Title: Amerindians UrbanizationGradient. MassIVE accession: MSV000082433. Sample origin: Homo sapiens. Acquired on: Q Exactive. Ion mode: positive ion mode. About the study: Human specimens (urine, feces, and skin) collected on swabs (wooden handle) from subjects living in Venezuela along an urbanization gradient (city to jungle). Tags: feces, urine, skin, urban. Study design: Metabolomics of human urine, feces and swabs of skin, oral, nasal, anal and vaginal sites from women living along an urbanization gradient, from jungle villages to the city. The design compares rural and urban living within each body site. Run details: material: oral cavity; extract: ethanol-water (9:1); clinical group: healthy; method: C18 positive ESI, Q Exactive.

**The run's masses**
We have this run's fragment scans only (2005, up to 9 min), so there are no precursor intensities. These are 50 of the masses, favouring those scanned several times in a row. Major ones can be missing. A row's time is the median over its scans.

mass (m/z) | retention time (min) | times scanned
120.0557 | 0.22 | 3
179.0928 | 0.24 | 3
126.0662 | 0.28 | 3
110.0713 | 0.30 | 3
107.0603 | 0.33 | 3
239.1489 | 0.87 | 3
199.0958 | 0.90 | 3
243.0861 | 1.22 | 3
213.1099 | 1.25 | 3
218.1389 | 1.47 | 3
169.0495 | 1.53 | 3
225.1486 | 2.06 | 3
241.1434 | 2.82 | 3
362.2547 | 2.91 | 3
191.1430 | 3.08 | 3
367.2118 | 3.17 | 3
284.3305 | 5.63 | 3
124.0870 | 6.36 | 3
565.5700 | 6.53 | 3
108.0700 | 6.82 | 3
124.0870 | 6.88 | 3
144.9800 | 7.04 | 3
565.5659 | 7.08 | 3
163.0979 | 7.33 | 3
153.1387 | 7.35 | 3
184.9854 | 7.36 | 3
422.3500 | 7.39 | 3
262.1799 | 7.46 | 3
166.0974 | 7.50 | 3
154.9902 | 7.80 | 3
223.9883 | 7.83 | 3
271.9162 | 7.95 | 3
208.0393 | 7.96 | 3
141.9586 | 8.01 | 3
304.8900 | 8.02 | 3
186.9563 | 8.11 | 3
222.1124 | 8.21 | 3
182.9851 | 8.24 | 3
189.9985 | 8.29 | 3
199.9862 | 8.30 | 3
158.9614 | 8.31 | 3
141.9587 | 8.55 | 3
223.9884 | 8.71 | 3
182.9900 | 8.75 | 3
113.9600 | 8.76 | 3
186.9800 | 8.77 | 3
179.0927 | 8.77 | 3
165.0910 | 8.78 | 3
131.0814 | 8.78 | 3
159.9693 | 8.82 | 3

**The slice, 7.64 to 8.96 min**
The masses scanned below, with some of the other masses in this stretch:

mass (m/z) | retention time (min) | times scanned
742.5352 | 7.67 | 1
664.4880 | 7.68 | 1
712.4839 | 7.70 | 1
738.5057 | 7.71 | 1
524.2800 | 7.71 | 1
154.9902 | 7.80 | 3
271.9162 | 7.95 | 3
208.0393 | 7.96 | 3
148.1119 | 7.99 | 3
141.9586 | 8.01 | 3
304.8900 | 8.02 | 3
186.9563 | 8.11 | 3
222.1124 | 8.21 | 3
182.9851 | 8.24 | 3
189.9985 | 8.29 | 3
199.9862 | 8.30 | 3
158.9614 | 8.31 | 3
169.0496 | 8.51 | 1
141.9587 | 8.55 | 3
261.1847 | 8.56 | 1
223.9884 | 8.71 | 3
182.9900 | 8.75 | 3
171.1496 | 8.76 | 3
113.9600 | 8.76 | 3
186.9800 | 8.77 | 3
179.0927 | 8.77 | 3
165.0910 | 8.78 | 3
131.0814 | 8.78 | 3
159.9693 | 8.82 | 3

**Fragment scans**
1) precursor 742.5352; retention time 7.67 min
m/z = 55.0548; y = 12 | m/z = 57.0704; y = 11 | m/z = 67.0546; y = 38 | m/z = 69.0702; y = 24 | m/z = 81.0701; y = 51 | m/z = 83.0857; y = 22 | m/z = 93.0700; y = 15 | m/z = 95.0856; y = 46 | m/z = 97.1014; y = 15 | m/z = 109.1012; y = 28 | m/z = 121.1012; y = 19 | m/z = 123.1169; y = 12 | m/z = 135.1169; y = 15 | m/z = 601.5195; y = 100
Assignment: Ion formula C41H77NO8P+; adduct and structure open. Estimated probability 0.99. Class: Glycerophospholipids.
Fragment ions:
  601.5195 = C39H69O4+ (loss of C2H8NO4P)
  135.1169 = C10H15+
  123.1169 = C9H15+
  109.1012 = C8H13+
  97.1014 = C7H13+
  95.0856 = C7H11+
  93.0700 = C7H9+
  83.0857 = C6H11+
  81.0701 = C6H9+
  69.0702 = C5H9+
  67.0546 = C5H7+
  57.0704 = C4H9+
  55.0548 = C4H7+

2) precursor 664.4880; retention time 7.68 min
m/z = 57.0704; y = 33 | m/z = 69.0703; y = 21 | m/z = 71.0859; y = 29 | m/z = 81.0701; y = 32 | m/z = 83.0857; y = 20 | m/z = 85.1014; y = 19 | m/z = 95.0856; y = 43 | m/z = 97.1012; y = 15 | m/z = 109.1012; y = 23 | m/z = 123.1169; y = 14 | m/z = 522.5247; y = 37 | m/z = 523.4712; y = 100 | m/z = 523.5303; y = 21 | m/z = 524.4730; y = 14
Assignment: Fragments are those of a phosphatidylethanolamine. Mass fits PE 30:0, C35H70NO8P, as [M+H]+. Only the total of carbons and double bonds is known.
Fragment ions:
  523.4712 = C33H63O4+ (loss of C2H8NO4P)
  522.5247 = C34H68NO2+ (loss of CH3O6P)
  123.1169 = C9H15+
  109.1012 = C8H13+
  97.1012 = C7H13+
  95.0856 = C7H11+
  85.1014 = C6H13+
  83.0857 = C6H11+
  81.0701 = C6H9+
  71.0859 = C5H11+
  69.0703 = C5H9+
  57.0704 = C4H9+

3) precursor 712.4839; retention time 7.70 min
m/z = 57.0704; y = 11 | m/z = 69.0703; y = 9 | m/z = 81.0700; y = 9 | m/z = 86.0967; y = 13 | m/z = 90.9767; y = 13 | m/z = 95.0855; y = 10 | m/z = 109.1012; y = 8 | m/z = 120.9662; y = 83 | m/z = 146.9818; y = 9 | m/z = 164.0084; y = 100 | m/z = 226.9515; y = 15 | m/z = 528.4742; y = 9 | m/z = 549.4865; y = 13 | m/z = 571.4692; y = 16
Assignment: C37H72NNaO8P+; most likely C37H72NO8P as [M+Na]+. No structure assigned. Estimated probability 0.94. Class: Glycerophospholipids.
Fragment ions:
  571.4692 = C35H64NaO4+ (loss of C2H8NO4P)
  528.4742 = C33H63NNaO2+ (loss of C4H9O6P)
  164.0084 = C2H8NNaO4P+
  146.9818 = C2H5NaO4P+
  109.1012 = C8H13+
  95.0855 = C7H11+
  86.0967 = C5H12N+
  81.0700 = C6H9+
  69.0703 = C5H9+
  57.0704 = C4H9+

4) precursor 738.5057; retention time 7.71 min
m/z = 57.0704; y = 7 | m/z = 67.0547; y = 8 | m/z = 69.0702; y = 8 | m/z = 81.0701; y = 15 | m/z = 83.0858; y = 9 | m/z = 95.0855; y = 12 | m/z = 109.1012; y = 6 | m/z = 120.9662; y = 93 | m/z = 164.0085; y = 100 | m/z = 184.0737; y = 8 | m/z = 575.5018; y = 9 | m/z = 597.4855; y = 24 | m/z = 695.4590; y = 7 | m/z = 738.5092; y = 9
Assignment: Ion formula C39H74NNaO8P+; adduct and structure open. Estimated probability 0.93. Class: Glycerophospholipids.
Fragment ions:
  738.5092 = C39H74NNaO8P+ precursor
  597.4855 = C37H66NaO4+ (loss of C2H8NO4P)
  164.0085 = C2H8NNaO4P+
  109.1012 = C8H13+
  95.0855 = C7H11+
  83.0858 = C6H11+
  81.0701 = C6H9+
  69.0702 = C5H9+
  67.0547 = C5H7+
  57.0704 = C4H9+

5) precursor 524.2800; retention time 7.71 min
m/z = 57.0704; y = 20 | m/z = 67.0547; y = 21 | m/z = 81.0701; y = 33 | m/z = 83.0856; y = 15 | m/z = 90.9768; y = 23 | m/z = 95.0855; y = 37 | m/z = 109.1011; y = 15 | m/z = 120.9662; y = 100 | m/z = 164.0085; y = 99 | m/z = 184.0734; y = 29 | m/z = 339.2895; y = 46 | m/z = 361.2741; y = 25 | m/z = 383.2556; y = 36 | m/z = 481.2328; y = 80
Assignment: Low-mass fragments fit 109.1011 C8H13+, 95.0855 C7H11+, 83.0856 C6H11+, 81.0701 C6H9+, 67.0547 C5H7+, 57.0704 C4H9+.

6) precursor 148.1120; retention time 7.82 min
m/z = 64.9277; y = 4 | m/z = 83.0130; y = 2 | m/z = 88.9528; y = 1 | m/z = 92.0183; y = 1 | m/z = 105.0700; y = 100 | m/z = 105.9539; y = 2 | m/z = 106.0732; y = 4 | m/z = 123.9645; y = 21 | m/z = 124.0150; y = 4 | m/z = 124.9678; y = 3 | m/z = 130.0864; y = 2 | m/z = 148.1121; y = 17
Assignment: Ion formula C10H14N+; adduct and structure open. Estimated probability 0.99.
Fragment ions:
  148.1121 = C10H14N+ precursor
  105.0700 = C8H9+ (loss of C2H5N)

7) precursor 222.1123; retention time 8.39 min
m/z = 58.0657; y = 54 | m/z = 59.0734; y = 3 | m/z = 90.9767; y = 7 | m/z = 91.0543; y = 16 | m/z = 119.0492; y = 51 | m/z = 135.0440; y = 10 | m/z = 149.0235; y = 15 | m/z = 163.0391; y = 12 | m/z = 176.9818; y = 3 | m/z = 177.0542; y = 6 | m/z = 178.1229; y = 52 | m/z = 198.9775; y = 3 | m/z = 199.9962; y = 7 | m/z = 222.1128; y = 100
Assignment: Ion formula C12H16NO3+; adduct and structure open. Estimated probability 1.00.
Fragment ions:
  222.1128 = C12H16NO3+ precursor
  178.1229 = C11H16NO+ (loss of CO2)
  177.0542 = C10H9O3+ (loss of C2H7N)
  163.0391 = C9H7O3+ (loss of C3H9N)
  149.0235 = C8H5O3+ (loss of C4H11N)
  135.0440 = C8H7O2+ (loss of C4H9NO)
  119.0492 = C8H7O+ (loss of C4H9NO2)
  91.0543 = C7H7+ (loss of C5H9NO3)
  58.0657 = C3H8N+ (loss of C9H8O3)
Structure candidates for C12H16NO3 [M]+, most likely first:
  C[N+](C)(C)CC(=O)c1ccc(C(=O)O)cc1 (in silico), p=0.10
  C[N+](C)(C)C(C(=O)O)C(=O)c1ccccc1 (in silico), p=0.10
  other, p=0.80

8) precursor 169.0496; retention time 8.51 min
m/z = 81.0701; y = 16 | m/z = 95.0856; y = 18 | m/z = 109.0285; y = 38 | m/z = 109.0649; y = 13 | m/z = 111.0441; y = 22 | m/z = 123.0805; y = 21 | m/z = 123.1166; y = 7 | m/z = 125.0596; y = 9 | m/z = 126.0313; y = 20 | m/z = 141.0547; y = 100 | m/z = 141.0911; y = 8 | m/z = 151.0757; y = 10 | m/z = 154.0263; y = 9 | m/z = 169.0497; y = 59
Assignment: Ion formula C8H9O4+; adduct and structure open. Estimated probability 1.00.
Fragment ions:
  169.0497 = C8H9O4+ precursor
  141.0547 = C7H9O3+ (loss of CO)
  126.0313 = C6H6O3+•
  125.0596 = C7H9O2+ (loss of CO2)
  111.0441 = C6H7O2+ (loss of C2H2O2)
  109.0285 = C6H5O2+ (loss of C2H4O2)
  81.0701 = C6H9+ (loss of C2O4)

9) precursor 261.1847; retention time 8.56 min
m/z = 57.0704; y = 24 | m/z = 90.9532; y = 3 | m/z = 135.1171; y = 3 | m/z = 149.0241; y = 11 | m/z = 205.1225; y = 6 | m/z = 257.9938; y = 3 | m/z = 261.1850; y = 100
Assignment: Ion formula C17H25O2+; adduct and structure open. Estimated probability 0.99.
Fragment ions:
  261.1850 = C17H25O2+ precursor
  205.1225 = C13H17O2+ (loss of C4H8)
  135.1171 = C10H15+ (loss of C7H10O2)
  57.0704 = C4H9+
Structure candidates for C17H24O2 [M+H]+, most likely first:
  1-(3,5-ditert-butyl-4-hydroxyphenyl)prop-2-en-1-one, C=CC(=O)c1cc(C(C)(C)C)c(O)c(C(C)(C)C)c1, p=0.06
  6,8-ditert-butyl-3,4-dihydrochromen-2-one, CC(C)(C)c1cc2c(c(C(C)(C)C)c1)OC(=O)CC2, p=0.03
  CC(=O)c1cc(C(C)(C)C)c(C=O)c(C(C)(C)C)c1 (in silico), p=0.03
  other, p=0.88

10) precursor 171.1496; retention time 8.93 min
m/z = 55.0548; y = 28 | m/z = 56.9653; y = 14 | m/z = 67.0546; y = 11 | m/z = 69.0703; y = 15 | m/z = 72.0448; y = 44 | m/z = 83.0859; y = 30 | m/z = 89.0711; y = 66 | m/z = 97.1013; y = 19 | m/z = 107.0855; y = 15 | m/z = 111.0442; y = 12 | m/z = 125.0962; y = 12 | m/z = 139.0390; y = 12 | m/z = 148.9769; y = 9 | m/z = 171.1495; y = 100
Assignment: C9H19N2O+; most likely C9H18N2O as [M+H]+. No structure assigned. Estimated probability 0.93.
Fragment ions:
  171.1495 = C9H19N2O+ precursor
  107.0855 = C8H11+
  97.1013 = C7H13+ (loss of C2H6N2O)
  89.0711 = C3H9N2O+ (loss of C6H10)
  83.0859 = C6H11+ (loss of C3H8N2O)
  72.0448 = C3H6NO+ (loss of C6H13N)
  69.0703 = C5H9+ (loss of C4H10N2O)
  67.0546 = C5H7+ (loss of C4H12N2O)
  55.0548 = C4H7+ (loss of C5H12N2O)
Structure candidates for C9H18N2O [M+H]+, most likely first:
  3-Cyclohexyl-1,1-dimethylurea, CN(C)C(=O)NC1CCCCC1, p=0.44
  other, p=0.56

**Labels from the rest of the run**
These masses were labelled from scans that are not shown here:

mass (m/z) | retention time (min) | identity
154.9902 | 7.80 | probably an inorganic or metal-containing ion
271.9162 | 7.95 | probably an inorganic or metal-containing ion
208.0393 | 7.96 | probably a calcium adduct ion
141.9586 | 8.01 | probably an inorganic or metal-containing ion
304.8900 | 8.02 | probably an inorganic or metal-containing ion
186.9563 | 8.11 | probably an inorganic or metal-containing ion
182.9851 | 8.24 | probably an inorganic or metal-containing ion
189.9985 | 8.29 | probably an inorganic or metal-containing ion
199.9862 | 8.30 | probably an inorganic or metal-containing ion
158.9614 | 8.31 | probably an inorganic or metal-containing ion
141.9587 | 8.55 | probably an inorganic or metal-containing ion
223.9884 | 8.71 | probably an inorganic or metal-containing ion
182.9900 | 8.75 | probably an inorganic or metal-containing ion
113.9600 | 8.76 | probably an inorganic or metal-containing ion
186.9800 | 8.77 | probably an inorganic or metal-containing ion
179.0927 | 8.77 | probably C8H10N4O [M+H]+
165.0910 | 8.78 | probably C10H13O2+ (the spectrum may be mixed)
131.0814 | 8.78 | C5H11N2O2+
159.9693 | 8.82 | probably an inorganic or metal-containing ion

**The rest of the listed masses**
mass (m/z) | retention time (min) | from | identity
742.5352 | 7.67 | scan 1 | C41H77NO8P+
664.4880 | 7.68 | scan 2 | PE 30:0, C35H70NO8P [M+H]+
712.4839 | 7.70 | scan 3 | probably C37H72NO8P [M+Na]+
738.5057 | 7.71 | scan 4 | C39H74NNaO8P+
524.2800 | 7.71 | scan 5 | unlabelled
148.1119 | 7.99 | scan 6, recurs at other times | C10H14N+ (perhaps background, or a peak's tail)
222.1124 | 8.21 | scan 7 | C12H16NO3+
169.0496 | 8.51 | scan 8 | C8H9O4+
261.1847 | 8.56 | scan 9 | C17H25O2+
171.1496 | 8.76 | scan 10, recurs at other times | probably C9H18N2O [M+H]+ (perhaps background, or a peak's tail)